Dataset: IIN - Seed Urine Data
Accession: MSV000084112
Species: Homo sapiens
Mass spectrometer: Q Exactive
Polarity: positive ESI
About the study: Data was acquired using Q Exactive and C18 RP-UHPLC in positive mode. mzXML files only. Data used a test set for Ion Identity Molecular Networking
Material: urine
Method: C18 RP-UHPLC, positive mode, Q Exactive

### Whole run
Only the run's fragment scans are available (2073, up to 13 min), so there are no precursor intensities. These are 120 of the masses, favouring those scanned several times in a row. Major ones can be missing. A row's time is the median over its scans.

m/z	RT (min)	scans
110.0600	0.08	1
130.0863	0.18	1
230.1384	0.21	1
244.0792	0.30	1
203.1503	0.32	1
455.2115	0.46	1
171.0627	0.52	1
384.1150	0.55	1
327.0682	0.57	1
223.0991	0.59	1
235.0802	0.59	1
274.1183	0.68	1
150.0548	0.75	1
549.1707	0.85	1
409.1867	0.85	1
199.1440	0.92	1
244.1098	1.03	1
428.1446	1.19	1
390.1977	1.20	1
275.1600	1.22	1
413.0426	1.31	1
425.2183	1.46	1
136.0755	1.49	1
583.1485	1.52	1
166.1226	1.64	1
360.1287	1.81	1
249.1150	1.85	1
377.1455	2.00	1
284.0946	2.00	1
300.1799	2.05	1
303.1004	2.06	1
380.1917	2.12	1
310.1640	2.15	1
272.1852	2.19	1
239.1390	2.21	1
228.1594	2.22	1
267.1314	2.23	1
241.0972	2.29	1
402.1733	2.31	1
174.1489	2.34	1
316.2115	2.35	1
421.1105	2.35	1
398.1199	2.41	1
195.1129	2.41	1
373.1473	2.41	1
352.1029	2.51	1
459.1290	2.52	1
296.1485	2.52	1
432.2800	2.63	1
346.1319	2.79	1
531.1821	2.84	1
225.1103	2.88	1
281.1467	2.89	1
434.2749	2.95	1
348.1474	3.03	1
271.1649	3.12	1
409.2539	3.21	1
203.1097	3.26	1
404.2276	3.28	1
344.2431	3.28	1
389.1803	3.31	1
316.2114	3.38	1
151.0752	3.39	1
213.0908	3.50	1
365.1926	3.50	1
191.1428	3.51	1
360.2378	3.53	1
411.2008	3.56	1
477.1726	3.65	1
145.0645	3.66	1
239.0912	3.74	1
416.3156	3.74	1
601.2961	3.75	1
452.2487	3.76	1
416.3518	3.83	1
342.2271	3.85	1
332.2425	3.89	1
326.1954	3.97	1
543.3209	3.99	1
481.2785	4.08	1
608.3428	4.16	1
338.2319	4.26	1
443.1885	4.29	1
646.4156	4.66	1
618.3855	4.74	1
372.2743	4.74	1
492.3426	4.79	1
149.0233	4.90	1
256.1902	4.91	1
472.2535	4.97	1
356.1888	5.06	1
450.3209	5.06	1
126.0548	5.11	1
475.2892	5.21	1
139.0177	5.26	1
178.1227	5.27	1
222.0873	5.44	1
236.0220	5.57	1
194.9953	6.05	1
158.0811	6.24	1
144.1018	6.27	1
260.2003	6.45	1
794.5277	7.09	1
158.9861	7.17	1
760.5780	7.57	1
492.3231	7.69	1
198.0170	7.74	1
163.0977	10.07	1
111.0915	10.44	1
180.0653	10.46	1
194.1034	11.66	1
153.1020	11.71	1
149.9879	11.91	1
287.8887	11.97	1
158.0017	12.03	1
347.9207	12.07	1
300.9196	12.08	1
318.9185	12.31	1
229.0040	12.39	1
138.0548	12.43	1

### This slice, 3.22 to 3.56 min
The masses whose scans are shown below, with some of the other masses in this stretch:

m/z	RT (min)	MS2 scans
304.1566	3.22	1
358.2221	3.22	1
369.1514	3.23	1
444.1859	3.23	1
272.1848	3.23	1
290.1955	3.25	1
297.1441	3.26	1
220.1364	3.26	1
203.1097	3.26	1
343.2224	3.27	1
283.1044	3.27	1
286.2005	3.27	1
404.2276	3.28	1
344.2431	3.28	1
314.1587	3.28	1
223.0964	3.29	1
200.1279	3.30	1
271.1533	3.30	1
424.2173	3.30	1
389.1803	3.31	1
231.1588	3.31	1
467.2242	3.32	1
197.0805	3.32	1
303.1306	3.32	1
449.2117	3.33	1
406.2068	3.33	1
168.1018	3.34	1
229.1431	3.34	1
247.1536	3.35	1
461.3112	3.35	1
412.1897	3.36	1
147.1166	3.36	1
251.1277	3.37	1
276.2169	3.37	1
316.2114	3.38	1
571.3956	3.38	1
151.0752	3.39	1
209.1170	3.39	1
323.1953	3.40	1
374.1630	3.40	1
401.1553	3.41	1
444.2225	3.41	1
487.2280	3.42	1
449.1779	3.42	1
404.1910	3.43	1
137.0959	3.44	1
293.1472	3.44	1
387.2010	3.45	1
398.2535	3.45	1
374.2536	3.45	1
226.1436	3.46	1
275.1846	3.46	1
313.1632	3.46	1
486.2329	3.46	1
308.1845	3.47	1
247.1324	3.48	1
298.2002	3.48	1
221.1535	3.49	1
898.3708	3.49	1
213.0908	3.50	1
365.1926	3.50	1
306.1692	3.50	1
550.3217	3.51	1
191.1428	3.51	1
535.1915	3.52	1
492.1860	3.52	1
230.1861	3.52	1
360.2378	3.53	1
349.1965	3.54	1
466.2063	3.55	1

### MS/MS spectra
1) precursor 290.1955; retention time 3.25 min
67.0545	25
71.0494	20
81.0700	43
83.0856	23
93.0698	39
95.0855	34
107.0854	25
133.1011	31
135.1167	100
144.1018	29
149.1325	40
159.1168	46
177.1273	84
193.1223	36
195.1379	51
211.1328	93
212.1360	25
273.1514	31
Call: Ion formula C14H28NO5+; adduct and structure open. Confidence 0.98.

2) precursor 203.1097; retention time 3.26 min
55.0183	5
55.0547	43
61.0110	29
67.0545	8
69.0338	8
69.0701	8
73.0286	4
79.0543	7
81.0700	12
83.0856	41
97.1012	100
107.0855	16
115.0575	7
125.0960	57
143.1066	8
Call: Ion formula C10H19O2S+; adduct and structure open. Confidence 0.98.

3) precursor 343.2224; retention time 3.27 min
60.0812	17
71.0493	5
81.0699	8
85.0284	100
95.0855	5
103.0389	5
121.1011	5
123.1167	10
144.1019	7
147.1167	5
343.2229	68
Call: Ion C17H31N2O5+, likely [M+H]+ of C17H30N2O5; structure open. Confidence 0.73.
Candidates for C17H30N2O5 [M+H]+, with the chance of each:
  CCCCCC1=NOC(CC(=O)OC(CC(=O)[O-])C[N+](C)(C)C)C1 (in silico) (15%)
  none of these (85%)

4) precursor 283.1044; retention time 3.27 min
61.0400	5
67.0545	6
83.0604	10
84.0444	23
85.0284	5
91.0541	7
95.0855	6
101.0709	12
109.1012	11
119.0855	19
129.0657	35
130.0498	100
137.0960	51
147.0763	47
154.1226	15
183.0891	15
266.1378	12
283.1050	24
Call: By mass alone: 147.0763 C5H11N2O3+, 137.0960 C9H13O+, 130.0498 C5H8NO3+, 129.0657 C5H9N2O2+, 84.0444 C4H6NO+. Possible markers: 84.0444 (glutamate or glutamine fragment).

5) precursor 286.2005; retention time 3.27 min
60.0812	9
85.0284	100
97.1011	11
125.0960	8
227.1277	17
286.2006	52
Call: Ion formula C15H28NO4+; adduct and structure open. Confidence 1.00. Likely class: Fatty Acyls.

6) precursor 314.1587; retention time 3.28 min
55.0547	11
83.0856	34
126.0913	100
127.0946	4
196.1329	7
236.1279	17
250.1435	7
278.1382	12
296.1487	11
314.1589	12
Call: Ion formula C15H24NO6+; adduct and structure open. Confidence 0.97. Likely class: Carboxylic acids and derivatives.

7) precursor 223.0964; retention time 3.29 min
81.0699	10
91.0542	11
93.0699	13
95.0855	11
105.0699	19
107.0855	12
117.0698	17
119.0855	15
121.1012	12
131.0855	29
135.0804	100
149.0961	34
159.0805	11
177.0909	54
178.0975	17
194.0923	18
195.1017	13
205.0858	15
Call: Ion C12H15O4+, likely [M+H]+ of C12H14O4; structure open. Confidence 0.85.

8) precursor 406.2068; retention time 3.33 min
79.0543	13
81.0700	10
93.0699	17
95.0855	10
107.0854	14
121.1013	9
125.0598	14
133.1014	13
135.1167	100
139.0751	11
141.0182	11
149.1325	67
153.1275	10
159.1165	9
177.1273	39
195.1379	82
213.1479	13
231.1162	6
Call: Assigned product ions: 195.1379 C12H19O2+, 135.1167 C10H15+. Ion formula C18H32NO9+; adduct and structure open. Confidence 0.98.

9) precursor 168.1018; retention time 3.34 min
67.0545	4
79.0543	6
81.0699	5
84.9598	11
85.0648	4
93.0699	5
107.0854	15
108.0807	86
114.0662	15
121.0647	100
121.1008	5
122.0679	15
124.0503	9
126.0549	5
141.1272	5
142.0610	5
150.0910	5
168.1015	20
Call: Ion formula C9H14NO2+; adduct and structure open. Confidence 0.99.

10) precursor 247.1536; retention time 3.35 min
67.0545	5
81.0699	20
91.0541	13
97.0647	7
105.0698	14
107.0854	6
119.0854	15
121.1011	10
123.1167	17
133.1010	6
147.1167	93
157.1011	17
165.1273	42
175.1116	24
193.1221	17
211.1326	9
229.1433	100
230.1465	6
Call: Ion C12H23O5+, likely [M+H]+ of C12H22O5; structure open. Confidence 1.00.
Candidates for C12H22O5 [M+H]+, with the chance of each:
  3-hydroxydodecanedioic acid, O=C(O)CCCCCCCCC(O)CC(=O)O (43%)
  6-hydroxydodecanedioic acid, O=C(O)CCCCCC(O)CCCCC(=O)O (8%)
  5-hydroxydodecanedioic acid, O=C(O)CCCCCCC(O)CCCC(=O)O (5%)
  none of these (44%)

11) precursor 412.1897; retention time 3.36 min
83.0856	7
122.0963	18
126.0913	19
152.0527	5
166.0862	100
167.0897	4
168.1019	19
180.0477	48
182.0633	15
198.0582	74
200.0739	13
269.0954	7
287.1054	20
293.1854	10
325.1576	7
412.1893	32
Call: Fragment formulas: 287.1054 C12H19N2O4S+, 198.0582 C9H12NO2S+, 180.0477 C9H10NOS+, 168.1019 C9H14NO2+, 166.0862 C9H12NO2+, 126.0913 C7H12NO+. Ion formula C19H30N3O5S+; adduct and structure open. Confidence 0.93.

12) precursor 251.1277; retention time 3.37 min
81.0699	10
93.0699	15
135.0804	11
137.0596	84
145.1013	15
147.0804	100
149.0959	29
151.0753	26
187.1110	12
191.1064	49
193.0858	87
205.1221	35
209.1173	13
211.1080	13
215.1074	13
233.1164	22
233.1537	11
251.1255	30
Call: Ion formula C14H19O4+; adduct and structure open. Confidence 1.00.

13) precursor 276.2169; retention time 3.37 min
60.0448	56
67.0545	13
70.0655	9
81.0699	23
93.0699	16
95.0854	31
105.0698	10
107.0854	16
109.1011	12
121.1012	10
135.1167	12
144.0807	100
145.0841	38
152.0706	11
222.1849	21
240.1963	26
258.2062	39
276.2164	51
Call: Precursor loses H2O to 258.2062, 2 H2O to 240.1963, 3 H2O to 222.1849. Ion formula C14H30NO4+; adduct and structure open. Confidence 0.93.

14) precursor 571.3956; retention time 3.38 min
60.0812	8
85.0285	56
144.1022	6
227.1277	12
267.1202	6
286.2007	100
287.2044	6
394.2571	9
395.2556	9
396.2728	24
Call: Fragment formulas: 396.2728 C22H38NO5+, 286.2007 C15H28NO4+, 85.0285 C4H5O2+. Ion formula C30H55N2O8+; adduct and structure open. Confidence 0.97. Likely class: Fatty Acyls.

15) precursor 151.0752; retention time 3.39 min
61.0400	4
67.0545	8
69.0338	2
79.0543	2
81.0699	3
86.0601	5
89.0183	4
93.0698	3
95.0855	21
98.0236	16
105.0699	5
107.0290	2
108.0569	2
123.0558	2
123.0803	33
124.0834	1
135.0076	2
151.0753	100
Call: Ion formula C9H11O2+; adduct and structure open. Confidence 0.99.

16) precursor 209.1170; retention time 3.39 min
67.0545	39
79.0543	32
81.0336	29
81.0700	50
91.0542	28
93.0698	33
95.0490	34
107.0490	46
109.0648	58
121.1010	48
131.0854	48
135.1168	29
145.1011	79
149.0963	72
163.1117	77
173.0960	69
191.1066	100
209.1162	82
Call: Precursor loses H2O to 191.1066, CH2O2 to 163.1117, C2H4O2 to 149.0963, CH2O2 + H2O to 145.1011. By mass alone: 163.1117 C11H15O+, 149.0963 C10H13O+, 145.1011 C11H13+, 109.0648 C7H9O+, 81.0700 C6H9+.

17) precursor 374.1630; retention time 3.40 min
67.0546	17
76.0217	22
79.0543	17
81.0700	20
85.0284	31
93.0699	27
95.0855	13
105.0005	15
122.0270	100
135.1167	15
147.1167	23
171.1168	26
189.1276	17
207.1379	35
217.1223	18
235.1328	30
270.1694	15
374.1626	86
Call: Ion formula C17H28NO6S+; adduct and structure open. Confidence 0.99. Likely class: Carboxylic acids and derivatives.

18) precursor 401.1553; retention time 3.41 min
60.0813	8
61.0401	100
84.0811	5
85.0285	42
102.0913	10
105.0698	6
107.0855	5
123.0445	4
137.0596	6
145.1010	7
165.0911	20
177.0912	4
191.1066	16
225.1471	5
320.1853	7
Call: By mass alone: 145.1010 C11H13+, 105.0698 C8H9+, 102.0913 C5H12NO+, 85.0285 C4H5O2+, 60.0813 C3H10N+. Possible markers: 85.0285 (the acylcarnitine marker). Tentative formulas, best first: C17H25N2O9+, score 0.71.

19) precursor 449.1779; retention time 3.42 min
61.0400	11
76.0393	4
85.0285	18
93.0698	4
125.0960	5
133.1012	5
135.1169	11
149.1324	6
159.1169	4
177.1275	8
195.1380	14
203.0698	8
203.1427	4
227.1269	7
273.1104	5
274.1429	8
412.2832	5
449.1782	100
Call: Ion C21H30NaO9+, likely [M+Na]+ of C21H30O9; structure open. Another ion of the same compound would help confirm this. Confidence 0.92.

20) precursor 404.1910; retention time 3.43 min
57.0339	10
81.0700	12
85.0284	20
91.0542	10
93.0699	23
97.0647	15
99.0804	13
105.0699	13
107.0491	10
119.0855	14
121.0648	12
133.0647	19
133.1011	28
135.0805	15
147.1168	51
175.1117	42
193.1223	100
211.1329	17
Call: Fragment formulas: 193.1223 C12H17O2+, 175.1117 C12H15O+, 147.1168 C11H15+, 133.1011 C10H13+, 93.0699 C7H9+, 85.0284 C4H5O2+. Ion C18H30NO9+, likely [M+NH4]+ of C18H26O9; structure open. Confidence 0.99.

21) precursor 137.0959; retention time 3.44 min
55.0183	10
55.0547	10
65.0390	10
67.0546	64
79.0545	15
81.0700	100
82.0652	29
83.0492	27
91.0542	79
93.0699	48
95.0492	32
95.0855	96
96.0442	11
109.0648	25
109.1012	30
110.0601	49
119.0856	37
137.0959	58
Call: Ion formula C9H13O+; adduct and structure open. Confidence 1.00.

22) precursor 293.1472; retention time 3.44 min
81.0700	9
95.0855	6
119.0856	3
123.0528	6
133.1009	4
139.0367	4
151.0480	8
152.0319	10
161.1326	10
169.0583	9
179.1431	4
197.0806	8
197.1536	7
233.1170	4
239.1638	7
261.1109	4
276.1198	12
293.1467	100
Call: Assigned ions: 276.1198 C13H19NNaO4+, 197.0806 C10H13O4+, 169.0583 C5H10N2NaO3+, 161.1326 C12H17+, 152.0319 C5H7NNaO3+, 81.0700 C6H9+. Ion C13H22N2NaO4+, likely [M+Na]+ of C13H22N2O4; structure open. Confidence 0.95. Likely class: Carboxylic acids and derivatives.

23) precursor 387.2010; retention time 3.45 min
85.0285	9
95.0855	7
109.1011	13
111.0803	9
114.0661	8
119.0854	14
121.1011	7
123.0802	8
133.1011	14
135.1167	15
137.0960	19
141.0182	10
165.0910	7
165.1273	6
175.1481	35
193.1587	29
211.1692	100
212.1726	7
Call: Level 3: related to the [M+H]+ ion of 2-Cyclohexen-1-one, 3-[3-(beta-D-glucopyranosyloxy)butyl]-2,4,4-trimethyl-, CC(CC=C1C(C)C(=O)CCC1(C)C)OC1OC(CO)C(O)C(O)C1O, with +O -H2 (+13.9793 Da). 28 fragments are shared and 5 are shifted. So [M+H]+ of C19H30O8. Reads as CH2 oxidized to a carbonyl. Treat the relationship as a lead only.

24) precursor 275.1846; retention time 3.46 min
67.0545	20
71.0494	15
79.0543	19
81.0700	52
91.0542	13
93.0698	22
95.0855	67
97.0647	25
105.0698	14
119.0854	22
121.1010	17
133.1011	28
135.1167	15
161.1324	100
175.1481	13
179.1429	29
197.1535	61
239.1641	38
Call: Fragment formulas: 161.1324 C12H17+, 95.0855 C7H11+. Ion C14H27O5+, likely [M+H]+ of C14H26O5; structure open. Confidence 0.99.

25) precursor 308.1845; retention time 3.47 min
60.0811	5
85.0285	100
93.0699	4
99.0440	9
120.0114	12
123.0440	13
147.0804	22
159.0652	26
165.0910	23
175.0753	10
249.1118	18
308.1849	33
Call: Fragment formulas: 165.0910 C10H13O2+, 159.0652 C7H11O4+, 147.0804 C10H11O+, 85.0285 C4H5O2+. Ion formula C17H26NO4+; adduct and structure open. Confidence 1.00.

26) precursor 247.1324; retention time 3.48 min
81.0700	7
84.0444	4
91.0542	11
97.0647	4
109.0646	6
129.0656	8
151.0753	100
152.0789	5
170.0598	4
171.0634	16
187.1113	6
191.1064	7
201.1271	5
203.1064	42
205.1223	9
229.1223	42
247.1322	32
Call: Ion formula C15H19O3+; adduct and structure open. Confidence 1.00. Likely class: Benzopyrans.

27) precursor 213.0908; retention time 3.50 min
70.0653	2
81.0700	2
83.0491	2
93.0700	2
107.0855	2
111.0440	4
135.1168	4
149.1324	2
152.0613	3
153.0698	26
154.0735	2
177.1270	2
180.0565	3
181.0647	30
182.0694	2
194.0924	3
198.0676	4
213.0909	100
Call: Ion formula C14H13O2+; adduct and structure open. Confidence 1.00.

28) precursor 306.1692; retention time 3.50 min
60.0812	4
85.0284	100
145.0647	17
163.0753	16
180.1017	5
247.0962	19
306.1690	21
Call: Fragment formulas: 247.0962 C14H15O4+, 163.0753 C10H11O2+, 145.0647 C10H9O+, 85.0284 C4H5O2+. Ion formula C17H24NO4+; adduct and structure open. Confidence 1.00.

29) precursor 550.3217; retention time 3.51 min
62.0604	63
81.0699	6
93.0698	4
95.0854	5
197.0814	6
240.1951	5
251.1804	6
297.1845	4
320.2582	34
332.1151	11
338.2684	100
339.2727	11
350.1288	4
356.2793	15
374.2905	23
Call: Ion formula C26H48NO11+; adduct and structure open. Confidence 0.99.

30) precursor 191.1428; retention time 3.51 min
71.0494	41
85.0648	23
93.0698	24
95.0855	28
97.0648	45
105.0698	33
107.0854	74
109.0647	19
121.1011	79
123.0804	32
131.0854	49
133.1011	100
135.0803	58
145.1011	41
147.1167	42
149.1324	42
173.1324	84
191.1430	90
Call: Ion formula C13H19O+; adduct and structure open. Confidence 1.00.

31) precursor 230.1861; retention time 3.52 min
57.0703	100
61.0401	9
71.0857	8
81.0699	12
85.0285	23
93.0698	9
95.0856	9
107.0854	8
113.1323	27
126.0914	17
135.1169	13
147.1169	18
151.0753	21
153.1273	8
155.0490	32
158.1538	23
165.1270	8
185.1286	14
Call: Precursor loses C2H7N to 185.1286. Best ion formula, uncertain: C11H24N3O2+. This spectrum alone may not be enough to confirm it. Confidence 0.79.

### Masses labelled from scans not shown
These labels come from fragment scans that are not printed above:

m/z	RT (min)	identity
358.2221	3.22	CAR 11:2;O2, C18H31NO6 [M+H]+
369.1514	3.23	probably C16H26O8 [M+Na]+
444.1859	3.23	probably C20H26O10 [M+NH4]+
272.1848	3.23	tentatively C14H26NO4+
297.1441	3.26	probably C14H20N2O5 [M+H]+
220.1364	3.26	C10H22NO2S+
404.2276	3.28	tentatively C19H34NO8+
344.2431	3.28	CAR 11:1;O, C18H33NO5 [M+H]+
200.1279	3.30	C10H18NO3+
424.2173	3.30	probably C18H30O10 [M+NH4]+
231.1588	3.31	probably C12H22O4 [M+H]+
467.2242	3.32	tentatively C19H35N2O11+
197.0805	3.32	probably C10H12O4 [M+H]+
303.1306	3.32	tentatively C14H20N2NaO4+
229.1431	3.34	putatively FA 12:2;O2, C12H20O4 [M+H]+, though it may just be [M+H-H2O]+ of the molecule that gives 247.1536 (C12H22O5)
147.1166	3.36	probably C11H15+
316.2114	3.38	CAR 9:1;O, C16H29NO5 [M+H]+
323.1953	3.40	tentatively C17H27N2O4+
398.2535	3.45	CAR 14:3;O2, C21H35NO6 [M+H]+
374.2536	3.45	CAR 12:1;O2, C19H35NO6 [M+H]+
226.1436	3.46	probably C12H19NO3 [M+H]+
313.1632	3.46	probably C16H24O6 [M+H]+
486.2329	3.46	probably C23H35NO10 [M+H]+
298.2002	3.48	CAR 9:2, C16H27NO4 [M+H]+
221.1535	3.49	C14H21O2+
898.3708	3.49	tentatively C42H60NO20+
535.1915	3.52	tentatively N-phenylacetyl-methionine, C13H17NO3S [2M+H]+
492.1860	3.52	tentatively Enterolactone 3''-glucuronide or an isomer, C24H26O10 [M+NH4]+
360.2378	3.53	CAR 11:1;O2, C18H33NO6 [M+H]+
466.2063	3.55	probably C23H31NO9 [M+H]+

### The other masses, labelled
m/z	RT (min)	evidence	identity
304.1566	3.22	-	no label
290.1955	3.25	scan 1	C14H28NO5+
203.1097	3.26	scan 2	C10H19O2S+
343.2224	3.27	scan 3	probably C17H30N2O5 [M+H]+
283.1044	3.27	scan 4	no label
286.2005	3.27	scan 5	C15H28NO4+
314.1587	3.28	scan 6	C15H24NO6+
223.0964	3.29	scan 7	probably C12H14O4 [M+H]+
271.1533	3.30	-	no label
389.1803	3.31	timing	probably [M+H-H2O]+ of the molecule that gives 424.2173 (C18H30O10)
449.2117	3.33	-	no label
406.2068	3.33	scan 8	C18H32NO9+
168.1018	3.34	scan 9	C9H14NO2+
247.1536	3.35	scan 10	probably C12H22O5 [M+H]+
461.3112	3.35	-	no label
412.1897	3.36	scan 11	C19H30N3O5S+
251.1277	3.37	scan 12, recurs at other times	C14H19O4+ (perhaps background, or a peak's tail)
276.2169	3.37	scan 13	C14H30NO4+
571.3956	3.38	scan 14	C30H55N2O8+
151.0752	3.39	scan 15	C9H11O2+
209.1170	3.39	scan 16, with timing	probably [M+H-NH3]+ of the molecule that gives 226.1436 (C12H19NO3)
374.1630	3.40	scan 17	C17H28NO6S+
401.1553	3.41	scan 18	no label
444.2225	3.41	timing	probably [M+NH4]+ of the molecule that gives 449.1779 (C21H30O9)
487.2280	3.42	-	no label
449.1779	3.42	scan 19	probably C21H30O9 [M+Na]+
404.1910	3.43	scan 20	probably C18H26O9 [M+NH4]+
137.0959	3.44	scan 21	C9H13O+
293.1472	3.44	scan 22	probably C13H22N2O4 [M+Na]+
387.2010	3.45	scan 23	probably C19H30O8 [M+H]+
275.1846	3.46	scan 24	probably C14H26O5 [M+H]+
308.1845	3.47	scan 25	C17H26NO4+
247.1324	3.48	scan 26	C15H19O3+
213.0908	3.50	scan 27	C14H13O2+
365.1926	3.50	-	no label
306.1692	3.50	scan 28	C17H24NO4+
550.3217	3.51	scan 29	C26H48NO11+
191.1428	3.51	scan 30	C13H19O+
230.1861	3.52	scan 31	tentatively C11H24N3O2+
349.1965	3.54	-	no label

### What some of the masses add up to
- At 3.30 min, 2 masses probably come from one molecule, C18H30O10: 424.2173 [M+NH4]+ and 389.1803 [M+H-H2O]+.
- At 3.42 min, 2 masses probably come from one molecule, C21H30O9: 449.1779 [M+Na]+ and 444.2225 [M+NH4]+.
- At 3.46 min, 2 masses probably come from one molecule, C12H19NO3: 226.1436 [M+H]+ and 209.1170 [M+H-NH3]+.